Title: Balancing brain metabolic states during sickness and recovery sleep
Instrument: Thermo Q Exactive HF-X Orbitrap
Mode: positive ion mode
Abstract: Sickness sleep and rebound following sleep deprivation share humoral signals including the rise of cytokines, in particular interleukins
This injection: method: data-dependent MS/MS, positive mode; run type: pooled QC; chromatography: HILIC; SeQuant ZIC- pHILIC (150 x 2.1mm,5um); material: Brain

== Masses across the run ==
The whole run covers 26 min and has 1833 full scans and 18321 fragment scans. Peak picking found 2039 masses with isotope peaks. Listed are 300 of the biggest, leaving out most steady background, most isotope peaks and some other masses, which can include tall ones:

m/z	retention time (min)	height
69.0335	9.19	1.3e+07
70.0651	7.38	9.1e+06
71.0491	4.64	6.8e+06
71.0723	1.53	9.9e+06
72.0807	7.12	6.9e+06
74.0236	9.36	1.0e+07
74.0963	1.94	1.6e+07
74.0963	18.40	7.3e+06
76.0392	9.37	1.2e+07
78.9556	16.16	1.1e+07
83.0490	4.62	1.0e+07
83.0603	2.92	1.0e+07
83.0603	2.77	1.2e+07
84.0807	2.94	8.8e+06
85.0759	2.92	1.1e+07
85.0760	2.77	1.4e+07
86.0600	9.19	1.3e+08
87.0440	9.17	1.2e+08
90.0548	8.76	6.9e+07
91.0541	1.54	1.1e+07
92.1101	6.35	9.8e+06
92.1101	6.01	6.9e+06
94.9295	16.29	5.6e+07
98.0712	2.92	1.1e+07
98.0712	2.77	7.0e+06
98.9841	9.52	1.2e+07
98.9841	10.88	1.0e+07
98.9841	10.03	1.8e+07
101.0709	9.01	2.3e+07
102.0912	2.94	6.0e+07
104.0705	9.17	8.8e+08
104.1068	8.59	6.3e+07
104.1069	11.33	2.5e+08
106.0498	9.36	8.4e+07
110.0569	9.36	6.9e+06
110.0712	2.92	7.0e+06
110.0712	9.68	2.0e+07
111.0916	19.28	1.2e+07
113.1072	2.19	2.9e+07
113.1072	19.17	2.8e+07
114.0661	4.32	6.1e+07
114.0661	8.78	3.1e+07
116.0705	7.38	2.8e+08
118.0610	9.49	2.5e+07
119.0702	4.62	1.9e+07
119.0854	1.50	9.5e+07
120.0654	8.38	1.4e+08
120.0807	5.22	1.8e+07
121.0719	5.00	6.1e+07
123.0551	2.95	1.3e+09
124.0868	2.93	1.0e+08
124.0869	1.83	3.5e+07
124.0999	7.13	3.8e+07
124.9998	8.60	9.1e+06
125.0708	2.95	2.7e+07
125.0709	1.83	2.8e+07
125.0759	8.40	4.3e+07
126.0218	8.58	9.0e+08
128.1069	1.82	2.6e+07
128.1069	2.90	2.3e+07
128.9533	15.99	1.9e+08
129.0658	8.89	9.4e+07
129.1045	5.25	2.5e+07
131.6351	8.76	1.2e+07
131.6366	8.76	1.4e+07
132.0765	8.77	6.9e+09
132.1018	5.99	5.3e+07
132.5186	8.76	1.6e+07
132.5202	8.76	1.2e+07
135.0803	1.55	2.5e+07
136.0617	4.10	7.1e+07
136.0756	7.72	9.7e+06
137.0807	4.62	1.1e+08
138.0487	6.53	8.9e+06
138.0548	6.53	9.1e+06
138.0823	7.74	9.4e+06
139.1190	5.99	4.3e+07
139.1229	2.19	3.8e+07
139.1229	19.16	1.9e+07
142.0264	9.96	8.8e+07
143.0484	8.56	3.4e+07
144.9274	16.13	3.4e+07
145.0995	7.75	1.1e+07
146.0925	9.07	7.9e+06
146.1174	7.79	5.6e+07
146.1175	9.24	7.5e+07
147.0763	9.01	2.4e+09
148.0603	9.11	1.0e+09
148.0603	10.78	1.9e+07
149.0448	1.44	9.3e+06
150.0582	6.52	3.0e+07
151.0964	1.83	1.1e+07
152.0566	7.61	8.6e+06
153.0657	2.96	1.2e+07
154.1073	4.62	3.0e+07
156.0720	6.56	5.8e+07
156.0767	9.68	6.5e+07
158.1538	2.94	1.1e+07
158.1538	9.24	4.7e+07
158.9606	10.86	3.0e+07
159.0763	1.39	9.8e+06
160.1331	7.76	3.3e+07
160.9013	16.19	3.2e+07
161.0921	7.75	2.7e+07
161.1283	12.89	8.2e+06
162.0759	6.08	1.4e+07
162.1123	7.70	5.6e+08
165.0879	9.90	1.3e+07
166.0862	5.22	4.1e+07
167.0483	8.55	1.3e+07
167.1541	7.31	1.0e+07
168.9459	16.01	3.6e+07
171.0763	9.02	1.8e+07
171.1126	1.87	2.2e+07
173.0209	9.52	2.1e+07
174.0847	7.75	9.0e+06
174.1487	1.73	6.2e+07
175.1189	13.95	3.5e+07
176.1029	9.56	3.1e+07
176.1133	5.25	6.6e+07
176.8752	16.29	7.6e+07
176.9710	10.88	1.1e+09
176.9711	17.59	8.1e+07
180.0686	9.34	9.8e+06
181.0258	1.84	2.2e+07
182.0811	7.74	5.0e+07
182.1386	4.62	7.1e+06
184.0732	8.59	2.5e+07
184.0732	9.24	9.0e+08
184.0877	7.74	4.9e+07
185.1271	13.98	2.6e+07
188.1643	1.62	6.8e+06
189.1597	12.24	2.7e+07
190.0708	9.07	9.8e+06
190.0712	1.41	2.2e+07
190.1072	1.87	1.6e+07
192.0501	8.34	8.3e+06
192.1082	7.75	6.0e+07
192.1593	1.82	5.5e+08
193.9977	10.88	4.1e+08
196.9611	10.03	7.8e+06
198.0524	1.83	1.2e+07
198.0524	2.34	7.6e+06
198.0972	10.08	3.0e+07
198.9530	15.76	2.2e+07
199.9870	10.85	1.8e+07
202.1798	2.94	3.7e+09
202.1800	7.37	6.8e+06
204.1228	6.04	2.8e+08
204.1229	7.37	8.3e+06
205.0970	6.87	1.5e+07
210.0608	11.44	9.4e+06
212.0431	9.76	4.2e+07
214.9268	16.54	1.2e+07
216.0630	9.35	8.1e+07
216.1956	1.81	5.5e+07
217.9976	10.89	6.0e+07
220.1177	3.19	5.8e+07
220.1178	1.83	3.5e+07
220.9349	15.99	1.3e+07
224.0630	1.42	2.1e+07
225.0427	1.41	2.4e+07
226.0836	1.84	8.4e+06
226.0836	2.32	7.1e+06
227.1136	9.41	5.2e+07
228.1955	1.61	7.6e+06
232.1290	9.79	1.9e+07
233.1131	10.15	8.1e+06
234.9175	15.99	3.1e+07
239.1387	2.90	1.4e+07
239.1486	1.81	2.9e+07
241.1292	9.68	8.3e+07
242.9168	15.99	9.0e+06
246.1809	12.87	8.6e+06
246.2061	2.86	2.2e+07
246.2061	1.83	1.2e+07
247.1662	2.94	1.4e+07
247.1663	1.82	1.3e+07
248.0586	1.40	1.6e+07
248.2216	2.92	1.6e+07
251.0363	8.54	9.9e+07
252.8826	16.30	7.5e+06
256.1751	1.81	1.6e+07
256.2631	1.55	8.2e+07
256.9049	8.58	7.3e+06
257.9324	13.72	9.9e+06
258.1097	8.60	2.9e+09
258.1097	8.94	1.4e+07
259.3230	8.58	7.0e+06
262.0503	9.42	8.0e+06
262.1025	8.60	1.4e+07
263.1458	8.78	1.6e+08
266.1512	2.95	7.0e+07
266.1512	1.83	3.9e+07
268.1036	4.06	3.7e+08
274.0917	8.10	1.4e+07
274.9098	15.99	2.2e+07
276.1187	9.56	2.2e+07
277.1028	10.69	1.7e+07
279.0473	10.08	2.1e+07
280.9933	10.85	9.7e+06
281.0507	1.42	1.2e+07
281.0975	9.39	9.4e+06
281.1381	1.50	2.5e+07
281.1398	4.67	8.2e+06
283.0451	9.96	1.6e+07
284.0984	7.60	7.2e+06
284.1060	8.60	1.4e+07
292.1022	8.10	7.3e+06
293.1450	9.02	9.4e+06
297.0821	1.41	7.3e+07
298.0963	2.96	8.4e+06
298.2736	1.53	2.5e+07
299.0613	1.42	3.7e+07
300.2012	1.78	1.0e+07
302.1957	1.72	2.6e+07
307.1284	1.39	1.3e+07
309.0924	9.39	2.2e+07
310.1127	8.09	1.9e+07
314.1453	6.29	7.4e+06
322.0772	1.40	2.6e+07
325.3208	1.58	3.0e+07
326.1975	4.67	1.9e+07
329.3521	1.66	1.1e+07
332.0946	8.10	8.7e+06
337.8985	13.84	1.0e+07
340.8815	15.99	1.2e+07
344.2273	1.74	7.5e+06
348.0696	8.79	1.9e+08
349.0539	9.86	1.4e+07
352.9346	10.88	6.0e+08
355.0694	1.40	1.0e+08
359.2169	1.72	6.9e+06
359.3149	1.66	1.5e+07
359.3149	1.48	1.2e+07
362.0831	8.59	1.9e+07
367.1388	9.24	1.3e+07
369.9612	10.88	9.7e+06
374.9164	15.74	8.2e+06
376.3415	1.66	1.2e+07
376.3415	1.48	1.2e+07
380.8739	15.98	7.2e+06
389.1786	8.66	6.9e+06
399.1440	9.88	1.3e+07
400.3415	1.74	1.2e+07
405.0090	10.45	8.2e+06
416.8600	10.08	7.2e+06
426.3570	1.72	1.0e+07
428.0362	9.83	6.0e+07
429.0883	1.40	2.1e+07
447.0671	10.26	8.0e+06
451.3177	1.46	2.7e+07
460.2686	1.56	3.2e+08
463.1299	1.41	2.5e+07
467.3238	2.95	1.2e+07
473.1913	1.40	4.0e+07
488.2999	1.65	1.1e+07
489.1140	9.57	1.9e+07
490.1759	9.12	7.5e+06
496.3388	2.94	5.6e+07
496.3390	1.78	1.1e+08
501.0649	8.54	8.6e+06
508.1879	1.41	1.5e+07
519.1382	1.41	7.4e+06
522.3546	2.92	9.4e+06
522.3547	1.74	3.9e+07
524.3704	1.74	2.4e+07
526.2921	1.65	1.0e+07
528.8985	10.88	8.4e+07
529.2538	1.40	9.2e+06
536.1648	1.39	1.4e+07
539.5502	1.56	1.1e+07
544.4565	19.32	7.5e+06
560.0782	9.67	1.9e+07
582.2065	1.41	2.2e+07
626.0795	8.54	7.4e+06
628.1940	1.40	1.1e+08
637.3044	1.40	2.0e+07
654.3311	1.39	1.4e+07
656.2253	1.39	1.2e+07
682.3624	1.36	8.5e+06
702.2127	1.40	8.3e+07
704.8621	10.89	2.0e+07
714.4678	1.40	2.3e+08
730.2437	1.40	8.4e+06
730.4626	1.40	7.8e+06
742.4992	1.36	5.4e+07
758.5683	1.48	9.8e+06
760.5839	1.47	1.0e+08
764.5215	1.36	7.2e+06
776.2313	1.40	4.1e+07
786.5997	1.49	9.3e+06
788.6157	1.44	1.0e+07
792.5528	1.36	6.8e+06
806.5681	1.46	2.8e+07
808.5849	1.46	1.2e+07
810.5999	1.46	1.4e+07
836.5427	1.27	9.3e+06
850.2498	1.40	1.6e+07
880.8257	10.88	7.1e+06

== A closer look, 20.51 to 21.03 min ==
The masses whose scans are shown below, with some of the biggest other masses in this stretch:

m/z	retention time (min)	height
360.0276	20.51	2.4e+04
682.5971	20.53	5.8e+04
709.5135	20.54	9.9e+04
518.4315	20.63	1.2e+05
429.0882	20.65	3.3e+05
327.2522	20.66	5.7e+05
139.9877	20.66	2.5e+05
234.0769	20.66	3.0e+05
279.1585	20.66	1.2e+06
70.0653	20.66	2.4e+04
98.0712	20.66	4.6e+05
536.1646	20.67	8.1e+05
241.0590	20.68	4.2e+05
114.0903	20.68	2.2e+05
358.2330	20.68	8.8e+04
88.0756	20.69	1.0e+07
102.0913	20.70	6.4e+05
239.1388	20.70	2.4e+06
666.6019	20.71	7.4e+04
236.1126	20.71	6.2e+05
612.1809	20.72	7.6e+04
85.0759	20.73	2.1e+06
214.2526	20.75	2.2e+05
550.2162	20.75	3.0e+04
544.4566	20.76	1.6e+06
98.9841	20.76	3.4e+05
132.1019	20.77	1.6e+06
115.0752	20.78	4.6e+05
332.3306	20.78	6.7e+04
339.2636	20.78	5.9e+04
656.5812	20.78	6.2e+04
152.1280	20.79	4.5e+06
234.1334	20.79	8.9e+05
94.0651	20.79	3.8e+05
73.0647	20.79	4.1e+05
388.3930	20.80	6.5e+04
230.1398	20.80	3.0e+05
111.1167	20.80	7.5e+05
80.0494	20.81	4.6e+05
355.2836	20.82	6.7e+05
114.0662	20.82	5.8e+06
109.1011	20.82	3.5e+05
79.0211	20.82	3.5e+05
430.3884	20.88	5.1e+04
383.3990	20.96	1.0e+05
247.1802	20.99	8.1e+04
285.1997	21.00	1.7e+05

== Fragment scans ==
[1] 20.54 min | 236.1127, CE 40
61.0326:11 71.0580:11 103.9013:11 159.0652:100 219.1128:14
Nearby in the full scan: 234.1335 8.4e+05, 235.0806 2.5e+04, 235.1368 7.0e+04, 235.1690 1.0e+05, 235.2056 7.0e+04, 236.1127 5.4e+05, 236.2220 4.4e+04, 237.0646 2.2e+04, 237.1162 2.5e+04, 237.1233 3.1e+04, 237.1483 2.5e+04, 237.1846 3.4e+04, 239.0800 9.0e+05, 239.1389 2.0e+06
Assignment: Tentatively triacetin, CC(=O)OCC(COC(C)=O)OC(C)=O or a related isomer (C9H14O6, [M+NH4]+). (p = 0.62).
Peak assignments: 159.0652 = C7H11O4+ (C2H7NO2 lost)
Ranked candidates for C9H14O6 [M+NH4]+: 48% triacetin, CC(=O)OCC(COC(C)=O)OC(C)=O; 52% not listed

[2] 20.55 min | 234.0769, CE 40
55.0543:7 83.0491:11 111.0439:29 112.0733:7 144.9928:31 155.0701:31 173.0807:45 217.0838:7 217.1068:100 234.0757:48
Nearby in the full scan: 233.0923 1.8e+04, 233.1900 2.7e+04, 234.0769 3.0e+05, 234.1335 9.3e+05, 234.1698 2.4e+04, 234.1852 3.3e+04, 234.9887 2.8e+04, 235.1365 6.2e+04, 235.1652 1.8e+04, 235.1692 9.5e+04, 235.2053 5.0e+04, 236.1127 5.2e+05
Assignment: Best ion formula, uncertain: C7H17NNaO4S+. The spectrum may be mixed.

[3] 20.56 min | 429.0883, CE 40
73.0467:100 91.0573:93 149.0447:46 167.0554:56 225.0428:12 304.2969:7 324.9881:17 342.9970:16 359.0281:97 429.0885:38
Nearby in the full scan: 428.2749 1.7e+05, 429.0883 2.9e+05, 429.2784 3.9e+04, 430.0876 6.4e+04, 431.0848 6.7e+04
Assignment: Reads as siloxane background ion. (p = 0.95)

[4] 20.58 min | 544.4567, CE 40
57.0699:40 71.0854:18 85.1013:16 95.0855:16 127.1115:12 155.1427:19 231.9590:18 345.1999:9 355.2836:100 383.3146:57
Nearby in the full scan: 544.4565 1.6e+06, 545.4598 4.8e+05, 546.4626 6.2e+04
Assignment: Ion C31H62NO6+, likely [M+NH4]+ of C31H58O6; structure open. (p = 0.96). Likely class: Glycerolipids.
Peak assignments: 57.0699 = C4H9+; 71.0854 = C5H11+; 85.1013 = C6H13+; 95.0855 = C7H11+; 127.1115 = C8H15O+; 155.1427 = C10H19O+; 355.2836 = C21H39O4+; 383.3146 = C23H43O4+

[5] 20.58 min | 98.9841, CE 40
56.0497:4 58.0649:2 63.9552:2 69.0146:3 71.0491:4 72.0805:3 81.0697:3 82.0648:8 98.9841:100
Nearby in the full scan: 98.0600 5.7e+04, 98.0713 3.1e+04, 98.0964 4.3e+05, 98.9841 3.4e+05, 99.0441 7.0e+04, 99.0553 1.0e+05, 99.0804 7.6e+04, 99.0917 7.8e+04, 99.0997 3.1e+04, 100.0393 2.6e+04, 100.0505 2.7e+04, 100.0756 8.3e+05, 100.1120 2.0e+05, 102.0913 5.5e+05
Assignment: Best ion formula, uncertain: C2H4KO2+. May be an in-source fragment. The spectrum may be mixed.

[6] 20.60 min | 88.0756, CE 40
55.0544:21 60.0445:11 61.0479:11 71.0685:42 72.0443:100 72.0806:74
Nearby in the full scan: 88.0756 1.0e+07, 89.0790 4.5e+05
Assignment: Ion formula C4H10NO+; adduct and structure open. May be an in-source fragment.

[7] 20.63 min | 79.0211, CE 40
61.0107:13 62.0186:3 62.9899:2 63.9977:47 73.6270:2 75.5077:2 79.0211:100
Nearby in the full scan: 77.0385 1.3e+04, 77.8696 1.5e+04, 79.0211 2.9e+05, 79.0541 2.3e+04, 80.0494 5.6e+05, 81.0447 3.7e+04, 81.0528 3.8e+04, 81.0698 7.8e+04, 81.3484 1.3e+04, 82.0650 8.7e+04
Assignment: Tentatively Dimethyl sulfoxide, C[S+](C)[O-] (C2H6OS, [M+H]+). (p = 0.65).
Peak assignments: 61.0107 = C2H5S+ (H2O lost); 79.0211 = precursor
Ranked candidates for C2H6OS [M+H]+: 65% Dimethyl sulfoxide, C[S+](C)[O-]; 35% not listed

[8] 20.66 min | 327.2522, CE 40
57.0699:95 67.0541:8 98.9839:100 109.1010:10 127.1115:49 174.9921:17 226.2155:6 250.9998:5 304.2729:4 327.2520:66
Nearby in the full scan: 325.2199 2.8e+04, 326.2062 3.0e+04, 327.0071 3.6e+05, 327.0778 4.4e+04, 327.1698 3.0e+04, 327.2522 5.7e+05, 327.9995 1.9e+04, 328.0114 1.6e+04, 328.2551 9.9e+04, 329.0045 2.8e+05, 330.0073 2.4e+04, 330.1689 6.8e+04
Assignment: Ion formula C19H35O4+; adduct and structure open. May be an in-source fragment. (p = 0.98).
Peak assignments: 57.0699 = C4H9+; 67.0541 = C5H7+; 109.1010 = C8H13+; 127.1115 = C8H15O+; 327.2520 = precursor

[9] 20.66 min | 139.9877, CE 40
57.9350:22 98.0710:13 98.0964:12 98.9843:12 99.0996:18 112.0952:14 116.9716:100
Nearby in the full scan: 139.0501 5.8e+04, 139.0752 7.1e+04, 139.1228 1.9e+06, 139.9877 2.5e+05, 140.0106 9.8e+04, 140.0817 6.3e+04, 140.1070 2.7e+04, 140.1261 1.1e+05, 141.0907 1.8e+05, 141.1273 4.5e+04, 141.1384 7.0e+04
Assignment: Reads as inorganic or metal-containing ion. (p = 0.80) The spectrum may be mixed.

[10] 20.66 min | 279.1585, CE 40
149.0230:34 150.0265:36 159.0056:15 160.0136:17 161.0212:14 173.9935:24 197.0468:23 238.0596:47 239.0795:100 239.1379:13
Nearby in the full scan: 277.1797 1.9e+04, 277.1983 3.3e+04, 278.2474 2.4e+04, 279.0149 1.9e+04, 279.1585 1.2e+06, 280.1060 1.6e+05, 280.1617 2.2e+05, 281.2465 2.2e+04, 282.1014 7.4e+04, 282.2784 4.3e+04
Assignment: Ion C16H23O4+, likely [M+H]+ of C16H22O4; structure open. Much of the strong signal is not assigned to this ion.

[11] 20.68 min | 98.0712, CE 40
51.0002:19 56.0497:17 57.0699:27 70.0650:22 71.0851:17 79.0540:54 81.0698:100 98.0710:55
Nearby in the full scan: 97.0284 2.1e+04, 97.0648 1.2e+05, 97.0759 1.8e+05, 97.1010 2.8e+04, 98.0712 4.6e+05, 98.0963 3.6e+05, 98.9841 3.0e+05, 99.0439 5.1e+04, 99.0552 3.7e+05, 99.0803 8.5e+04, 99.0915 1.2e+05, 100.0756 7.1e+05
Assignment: Best ion formula, uncertain: C4H8N3+.

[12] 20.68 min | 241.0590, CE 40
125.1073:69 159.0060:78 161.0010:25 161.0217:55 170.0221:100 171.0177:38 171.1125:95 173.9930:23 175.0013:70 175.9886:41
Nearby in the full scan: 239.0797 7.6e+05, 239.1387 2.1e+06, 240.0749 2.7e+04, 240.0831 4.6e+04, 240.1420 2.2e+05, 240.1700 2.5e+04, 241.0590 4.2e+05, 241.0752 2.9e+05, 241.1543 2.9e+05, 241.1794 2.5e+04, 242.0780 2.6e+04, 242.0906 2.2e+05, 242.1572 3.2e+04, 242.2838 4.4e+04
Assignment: No confident match or formula. The spectrum may be mixed.

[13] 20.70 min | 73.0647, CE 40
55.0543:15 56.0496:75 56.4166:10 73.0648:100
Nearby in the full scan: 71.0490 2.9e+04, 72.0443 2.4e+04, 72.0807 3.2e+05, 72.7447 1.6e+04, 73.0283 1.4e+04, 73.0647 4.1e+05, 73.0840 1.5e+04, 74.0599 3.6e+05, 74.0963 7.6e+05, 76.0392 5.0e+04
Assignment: Ion C4H9O+, likely [M+H]+ of C4H8O; structure open.

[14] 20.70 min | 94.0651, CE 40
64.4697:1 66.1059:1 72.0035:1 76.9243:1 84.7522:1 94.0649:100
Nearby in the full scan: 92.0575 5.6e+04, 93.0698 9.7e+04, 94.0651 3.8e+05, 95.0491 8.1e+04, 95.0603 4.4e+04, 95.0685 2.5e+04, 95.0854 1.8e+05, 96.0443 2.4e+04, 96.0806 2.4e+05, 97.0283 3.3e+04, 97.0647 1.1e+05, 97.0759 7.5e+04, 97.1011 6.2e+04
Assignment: Best ion formula, uncertain: C6H8N+. Another ion of the same compound would help confirm this.

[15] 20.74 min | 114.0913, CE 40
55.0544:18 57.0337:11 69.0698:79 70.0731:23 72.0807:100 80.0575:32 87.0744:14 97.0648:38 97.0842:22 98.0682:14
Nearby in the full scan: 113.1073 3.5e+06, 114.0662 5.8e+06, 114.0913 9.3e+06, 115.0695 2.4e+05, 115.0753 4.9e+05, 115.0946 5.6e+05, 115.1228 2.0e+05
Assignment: Ion C6H12NO+, likely [M+H]+ of C6H11NO; structure open. (p = 0.84).
Peak assignments: 55.0544 = C4H7+ (C2H5NO lost); 57.0337 = C3H5O+ (C3H7N lost); 69.0698 = C5H9+ (CH3NO lost); 72.0807 = C4H10N+ (C2H2O lost); 97.0648 = C6H9O+ (NH3 lost)

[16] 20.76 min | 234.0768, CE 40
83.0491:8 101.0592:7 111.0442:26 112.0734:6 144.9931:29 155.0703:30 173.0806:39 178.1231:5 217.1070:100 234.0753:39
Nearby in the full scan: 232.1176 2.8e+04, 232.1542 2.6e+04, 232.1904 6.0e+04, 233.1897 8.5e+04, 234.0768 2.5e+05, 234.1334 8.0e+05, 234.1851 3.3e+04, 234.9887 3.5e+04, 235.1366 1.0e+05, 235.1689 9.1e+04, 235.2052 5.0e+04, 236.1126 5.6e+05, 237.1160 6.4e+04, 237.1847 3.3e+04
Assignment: Best ion formula, uncertain: C7H17NNaO4S+. The spectrum may be mixed.

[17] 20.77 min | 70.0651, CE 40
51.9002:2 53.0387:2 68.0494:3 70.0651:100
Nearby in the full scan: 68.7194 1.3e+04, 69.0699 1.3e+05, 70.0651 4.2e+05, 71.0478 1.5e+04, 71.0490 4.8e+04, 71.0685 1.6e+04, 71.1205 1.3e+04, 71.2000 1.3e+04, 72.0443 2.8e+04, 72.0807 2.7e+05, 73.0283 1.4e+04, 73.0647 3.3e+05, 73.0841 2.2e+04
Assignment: Ion formula C4H8N+; adduct and structure open.

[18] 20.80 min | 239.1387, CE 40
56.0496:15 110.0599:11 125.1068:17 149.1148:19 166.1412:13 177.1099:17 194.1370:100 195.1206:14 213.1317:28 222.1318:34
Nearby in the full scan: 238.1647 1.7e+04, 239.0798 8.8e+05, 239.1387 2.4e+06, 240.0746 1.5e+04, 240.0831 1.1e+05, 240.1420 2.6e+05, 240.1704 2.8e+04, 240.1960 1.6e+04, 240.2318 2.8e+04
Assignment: Low-mass fragments fit 125.1068 C7H13N2+, 110.0599 C6H8NO+, 56.0496 C3H6N+.

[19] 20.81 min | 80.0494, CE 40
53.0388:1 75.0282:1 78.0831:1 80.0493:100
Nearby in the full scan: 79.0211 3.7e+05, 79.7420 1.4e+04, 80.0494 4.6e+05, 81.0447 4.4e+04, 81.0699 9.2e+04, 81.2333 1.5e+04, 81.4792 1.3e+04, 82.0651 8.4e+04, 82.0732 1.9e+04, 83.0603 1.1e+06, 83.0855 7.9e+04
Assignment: Ion formula C5H6N+; adduct and structure open.

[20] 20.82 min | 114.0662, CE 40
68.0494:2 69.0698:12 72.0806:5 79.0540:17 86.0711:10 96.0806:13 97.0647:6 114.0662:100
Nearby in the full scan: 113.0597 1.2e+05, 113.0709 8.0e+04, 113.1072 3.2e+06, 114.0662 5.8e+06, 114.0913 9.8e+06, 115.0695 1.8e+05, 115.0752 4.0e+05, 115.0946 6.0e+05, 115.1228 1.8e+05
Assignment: Best ion formula, uncertain: C4H8N3O+. The call may need more than this one scan. The spectrum may be mixed.

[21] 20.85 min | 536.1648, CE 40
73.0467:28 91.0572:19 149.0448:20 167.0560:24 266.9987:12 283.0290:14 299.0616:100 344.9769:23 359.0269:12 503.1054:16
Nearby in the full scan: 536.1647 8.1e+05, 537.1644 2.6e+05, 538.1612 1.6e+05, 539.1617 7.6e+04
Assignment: Reads as siloxane background ion. (p = 0.95)

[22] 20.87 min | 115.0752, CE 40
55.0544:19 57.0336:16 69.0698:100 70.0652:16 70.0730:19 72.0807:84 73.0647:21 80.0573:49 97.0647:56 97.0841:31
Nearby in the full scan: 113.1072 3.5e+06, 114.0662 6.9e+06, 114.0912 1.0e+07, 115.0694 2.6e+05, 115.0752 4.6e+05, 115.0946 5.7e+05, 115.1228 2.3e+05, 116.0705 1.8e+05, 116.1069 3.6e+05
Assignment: Losses from the precursor: H2O to 97.0647, CH2O2 to 69.0698. Low-mass fragments fit 97.0647 C6H9O+, 73.0647 C4H9O+, 70.0652 C4H8N+, 69.0698 C5H9+, 57.0336 C3H5O+, 55.0544 C4H7+. Possible markers: 70.0652 (proline immonium). The spectrum may be mixed.

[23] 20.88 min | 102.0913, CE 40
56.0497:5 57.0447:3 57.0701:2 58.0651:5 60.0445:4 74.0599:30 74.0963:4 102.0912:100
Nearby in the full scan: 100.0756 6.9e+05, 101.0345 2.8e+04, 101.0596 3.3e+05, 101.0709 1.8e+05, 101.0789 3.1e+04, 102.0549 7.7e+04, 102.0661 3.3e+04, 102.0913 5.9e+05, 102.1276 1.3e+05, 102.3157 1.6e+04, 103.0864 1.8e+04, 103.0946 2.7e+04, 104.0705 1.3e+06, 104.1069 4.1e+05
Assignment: Ion formula C5H12NO+; adduct and structure open. (p = 1.00). Likely class: Carboxylic acids and derivatives.
Peak assignments: 56.0497 = C3H6N+ (C2H6O lost); 57.0701 = C4H9+ (CH3NO lost); 58.0651 = C3H8N+ (C2H4O lost); 60.0445 = C2H6NO+ (C3H6 lost); 74.0599 = C3H8NO+ (C2H4 lost); 74.0963 = C4H12N+ (CO lost); 102.0912 = precursor

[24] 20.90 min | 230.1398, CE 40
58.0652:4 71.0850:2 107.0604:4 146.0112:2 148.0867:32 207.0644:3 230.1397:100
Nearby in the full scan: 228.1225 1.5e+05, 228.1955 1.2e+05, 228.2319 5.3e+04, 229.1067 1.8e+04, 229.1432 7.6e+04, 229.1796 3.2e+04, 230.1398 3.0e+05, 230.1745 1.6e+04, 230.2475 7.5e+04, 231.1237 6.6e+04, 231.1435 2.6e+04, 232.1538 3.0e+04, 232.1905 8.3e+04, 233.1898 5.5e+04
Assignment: Best ion formula, uncertain: C12H16N5+. (p = 0.68).
Peak assignments: 58.0652 = C3H8N+; 71.0850 = C5H11+; 107.0604 = C6H7N2+; 148.0867 = C8H10N3+ (C4H6N2 lost); 230.1397 = precursor

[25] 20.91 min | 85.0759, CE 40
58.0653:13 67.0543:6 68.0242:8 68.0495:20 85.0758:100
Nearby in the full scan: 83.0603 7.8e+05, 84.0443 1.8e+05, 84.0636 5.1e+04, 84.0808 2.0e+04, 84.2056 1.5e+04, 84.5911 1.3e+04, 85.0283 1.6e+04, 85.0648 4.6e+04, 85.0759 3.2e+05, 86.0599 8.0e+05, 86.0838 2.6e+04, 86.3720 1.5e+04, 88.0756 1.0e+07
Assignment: Ion C4H9N2+, likely [M+H]+ of C4H8N2; structure open. (p = 0.97).
Peak assignments: 58.0653 = C3H8N+ (HCN lost); 68.0495 = C4H6N+ (NH3 lost); 85.0758 = precursor

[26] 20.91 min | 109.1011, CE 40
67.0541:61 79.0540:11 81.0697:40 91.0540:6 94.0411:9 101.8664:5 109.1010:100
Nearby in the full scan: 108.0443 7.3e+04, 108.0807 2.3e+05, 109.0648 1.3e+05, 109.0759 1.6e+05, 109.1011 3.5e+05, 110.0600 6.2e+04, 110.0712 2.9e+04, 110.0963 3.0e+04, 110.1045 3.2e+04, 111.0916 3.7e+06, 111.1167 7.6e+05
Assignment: Ion formula C8H13+; adduct and structure open. (p = 1.00).
Peak assignments: 67.0541 = C5H7+ (C3H6 lost); 79.0540 = C6H7+ (C2H6 lost); 81.0697 = C6H9+ (C2H4 lost); 109.1010 = precursor

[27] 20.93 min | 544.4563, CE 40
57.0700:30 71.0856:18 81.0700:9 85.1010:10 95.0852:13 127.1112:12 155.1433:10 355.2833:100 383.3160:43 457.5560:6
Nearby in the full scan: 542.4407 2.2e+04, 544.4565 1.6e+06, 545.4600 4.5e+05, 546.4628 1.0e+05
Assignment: Ion C31H62NO6+, likely [M+NH4]+ of C31H58O6; structure open. (p = 0.98).
Peak assignments: 57.0700 = C4H9+; 71.0856 = C5H11+; 81.0700 = C6H9+; 85.1010 = C6H13+; 95.0852 = C7H11+; 127.1112 = C8H15O+; 155.1433 = C10H19O+; 355.2833 = C21H39O4+; 383.3160 = C23H43O4+

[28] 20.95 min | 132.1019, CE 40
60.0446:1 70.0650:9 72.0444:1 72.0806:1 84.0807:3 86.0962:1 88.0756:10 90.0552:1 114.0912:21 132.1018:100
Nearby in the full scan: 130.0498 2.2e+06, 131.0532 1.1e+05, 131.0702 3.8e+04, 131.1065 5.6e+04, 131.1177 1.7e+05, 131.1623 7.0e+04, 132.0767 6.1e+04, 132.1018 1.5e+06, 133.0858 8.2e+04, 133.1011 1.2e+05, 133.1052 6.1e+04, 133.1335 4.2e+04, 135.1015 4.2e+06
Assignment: Formula C6H13NO2, ion [M+H]+. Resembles 4-(2-Hydroxyethyl)morpholine (OCCN1CCOCC1) but not peak for peak; possibly an isomer.
Peak assignments: 70.0650 = C4H8N+ (C2H6O2 lost); 84.0807 = C5H10N+ (CH4O2 lost); 86.0962 = C5H12N+ (CH2O2 lost); 88.0756 = C4H10NO+ (C2H4O lost); 114.0912 = C6H12NO+ (H2O lost); 132.1018 = precursor

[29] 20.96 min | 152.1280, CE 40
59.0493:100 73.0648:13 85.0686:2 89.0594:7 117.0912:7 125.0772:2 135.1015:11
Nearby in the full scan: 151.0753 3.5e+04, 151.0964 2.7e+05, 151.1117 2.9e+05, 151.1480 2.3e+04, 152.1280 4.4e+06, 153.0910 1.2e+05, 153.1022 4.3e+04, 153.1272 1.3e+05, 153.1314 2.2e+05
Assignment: Ion C6H18NO3+, likely [M+NH4]+ of C6H14O3; structure open. (p = 0.98).
Peak assignments: 59.0493 = C3H7O+; 73.0648 = C4H9O+; 89.0594 = C4H9O2+; 117.0912 = C6H13O2+ (H2O + NH3 lost); 135.1015 = C6H15O3+ (NH3 lost)

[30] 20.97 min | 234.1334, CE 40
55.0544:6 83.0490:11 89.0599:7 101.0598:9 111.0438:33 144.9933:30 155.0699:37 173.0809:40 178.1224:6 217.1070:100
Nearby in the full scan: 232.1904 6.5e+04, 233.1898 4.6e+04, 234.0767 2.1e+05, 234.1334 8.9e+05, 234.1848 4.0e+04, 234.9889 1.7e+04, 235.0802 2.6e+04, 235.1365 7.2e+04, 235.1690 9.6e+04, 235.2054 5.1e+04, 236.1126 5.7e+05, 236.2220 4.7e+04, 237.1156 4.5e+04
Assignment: Ion formula C10H20NO5+; adduct and structure open. (p = 1.00).
Peak assignments: 55.0544 = C4H7+; 83.0490 = C5H7O+; 89.0599 = C4H9O2+; 101.0598 = C5H9O2+; 111.0438 = C6H7O2+; 155.0699 = C8H11O3+; 173.0809 = C8H13O4+ (C2H7NO lost); 217.1070 = C10H17O5+ (NH3 lost)

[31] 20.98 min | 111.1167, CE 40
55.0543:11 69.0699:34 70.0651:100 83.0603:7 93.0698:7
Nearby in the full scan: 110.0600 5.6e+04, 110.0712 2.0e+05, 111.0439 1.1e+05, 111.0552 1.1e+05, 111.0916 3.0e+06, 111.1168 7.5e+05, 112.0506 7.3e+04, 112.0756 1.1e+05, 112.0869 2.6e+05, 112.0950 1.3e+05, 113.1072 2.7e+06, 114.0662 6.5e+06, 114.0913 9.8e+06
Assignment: Losses from the precursor: C3H6 to 69.0699. Low-mass fragments fit 69.0699 C5H9+, 55.0543 C4H7+. The spectrum may be mixed.

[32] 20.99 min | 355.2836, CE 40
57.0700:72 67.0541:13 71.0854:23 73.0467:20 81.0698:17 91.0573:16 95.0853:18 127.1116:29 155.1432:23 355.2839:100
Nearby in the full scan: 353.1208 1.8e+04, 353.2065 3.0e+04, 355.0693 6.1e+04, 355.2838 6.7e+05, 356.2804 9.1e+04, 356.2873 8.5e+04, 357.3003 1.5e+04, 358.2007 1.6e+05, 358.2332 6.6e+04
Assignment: Ion formula C21H39O4+; adduct and structure open. May be an in-source fragment. (p = 0.98).
Peak assignments: 57.0700 = C4H9+; 67.0541 = C5H7+; 71.0854 = C5H11+; 81.0698 = C6H9+; 95.0853 = C7H11+; 127.1116 = C8H15O+; 155.1432 = C10H19O+; 355.2839 = precursor

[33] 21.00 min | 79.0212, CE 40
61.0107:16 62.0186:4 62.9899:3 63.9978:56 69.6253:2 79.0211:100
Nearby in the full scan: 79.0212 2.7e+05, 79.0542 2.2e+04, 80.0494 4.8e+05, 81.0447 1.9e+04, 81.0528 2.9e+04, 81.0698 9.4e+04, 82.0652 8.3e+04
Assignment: Tentatively Dimethyl sulfoxide, C[S+](C)[O-] (C2H6OS, [M+H]+). (p = 0.65).
Peak assignments: 61.0107 = C2H5S+ (H2O lost); 62.9899 = CH3OS+ (CH4 lost); 79.0211 = precursor
Ranked candidates for C2H6OS [M+H]+: 65% Dimethyl sulfoxide, C[S+](C)[O-]; 35% not listed

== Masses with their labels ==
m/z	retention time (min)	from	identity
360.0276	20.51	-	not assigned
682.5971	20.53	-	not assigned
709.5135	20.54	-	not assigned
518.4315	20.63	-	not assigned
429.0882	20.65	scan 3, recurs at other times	probably a siloxane background ion (perhaps background, or a peak's tail)
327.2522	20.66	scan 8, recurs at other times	probably C19H35O4+ (perhaps background, or a peak's tail)
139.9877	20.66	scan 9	probably an inorganic or metal-containing ion
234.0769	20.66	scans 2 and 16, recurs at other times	tentatively C7H17NNaO4S+ (the spectrum may be mixed) (perhaps background, or a peak's tail)
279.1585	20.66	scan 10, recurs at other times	probably C16H22O4 [M+H]+ (the spectrum may be mixed) (perhaps background, or a peak's tail)
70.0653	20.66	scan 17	probably C4H8N+
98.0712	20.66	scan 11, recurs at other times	tentatively C4H8N3+ (perhaps background, or a peak's tail)
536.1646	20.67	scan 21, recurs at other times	probably a siloxane background ion (perhaps background, or a peak's tail)
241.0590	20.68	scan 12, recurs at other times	not assigned (perhaps background, or a peak's tail)
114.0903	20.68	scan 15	probably C6H11NO [M+H]+
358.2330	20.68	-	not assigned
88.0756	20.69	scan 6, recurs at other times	probably C4H10NO+ (perhaps background, or a peak's tail)
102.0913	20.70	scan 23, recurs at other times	C5H12NO+ (perhaps background, or a peak's tail)
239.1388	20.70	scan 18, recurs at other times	not assigned (perhaps background, or a peak's tail)
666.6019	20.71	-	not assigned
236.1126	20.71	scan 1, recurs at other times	tentatively triacetin or an isomer, C9H14O6 [M+NH4]+ (perhaps background, or a peak's tail)
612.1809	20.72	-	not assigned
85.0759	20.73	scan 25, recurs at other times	probably C4H8N2 [M+H]+ (perhaps background, or a peak's tail)
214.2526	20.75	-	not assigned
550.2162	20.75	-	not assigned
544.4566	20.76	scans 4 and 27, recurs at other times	probably C31H58O6 [M+NH4]+ (perhaps background, or a peak's tail)
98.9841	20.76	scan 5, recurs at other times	tentatively C2H4KO2+ (the spectrum may be mixed) (perhaps background, or a peak's tail)
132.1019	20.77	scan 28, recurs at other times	tentatively 4-(2-Hydroxyethyl)morpholine or an isomer, C6H13NO2 [M+H]+, usually a lab contaminant (perhaps background, or a peak's tail)
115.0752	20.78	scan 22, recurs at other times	not assigned (perhaps background, or a peak's tail)
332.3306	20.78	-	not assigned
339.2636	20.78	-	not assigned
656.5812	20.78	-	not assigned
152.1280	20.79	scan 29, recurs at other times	probably C6H14O3 [M+NH4]+ (perhaps background, or a peak's tail)
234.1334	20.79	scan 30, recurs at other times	C10H20NO5+ (perhaps background, or a peak's tail)
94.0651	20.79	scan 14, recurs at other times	tentatively C6H8N+ (perhaps background, or a peak's tail)
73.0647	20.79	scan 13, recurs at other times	probably C4H8O [M+H]+ (perhaps background, or a peak's tail)
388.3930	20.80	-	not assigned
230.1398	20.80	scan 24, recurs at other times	tentatively C12H16N5+ (perhaps background, or a peak's tail)
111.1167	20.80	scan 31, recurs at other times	not assigned (perhaps background, or a peak's tail)
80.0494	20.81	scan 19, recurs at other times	probably C5H6N+ (perhaps background, or a peak's tail)
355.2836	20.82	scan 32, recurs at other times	C21H39O4+ (perhaps background, or a peak's tail)
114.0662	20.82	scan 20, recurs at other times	tentatively C4H8N3O+ (the spectrum may be mixed) (perhaps background, or a peak's tail)
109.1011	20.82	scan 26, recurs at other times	C8H13+ (perhaps background, or a peak's tail)
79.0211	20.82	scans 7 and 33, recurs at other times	tentatively Dimethyl sulfoxide, C2H6OS [M+H]+, usually a lab contaminant (perhaps background, or a peak's tail)
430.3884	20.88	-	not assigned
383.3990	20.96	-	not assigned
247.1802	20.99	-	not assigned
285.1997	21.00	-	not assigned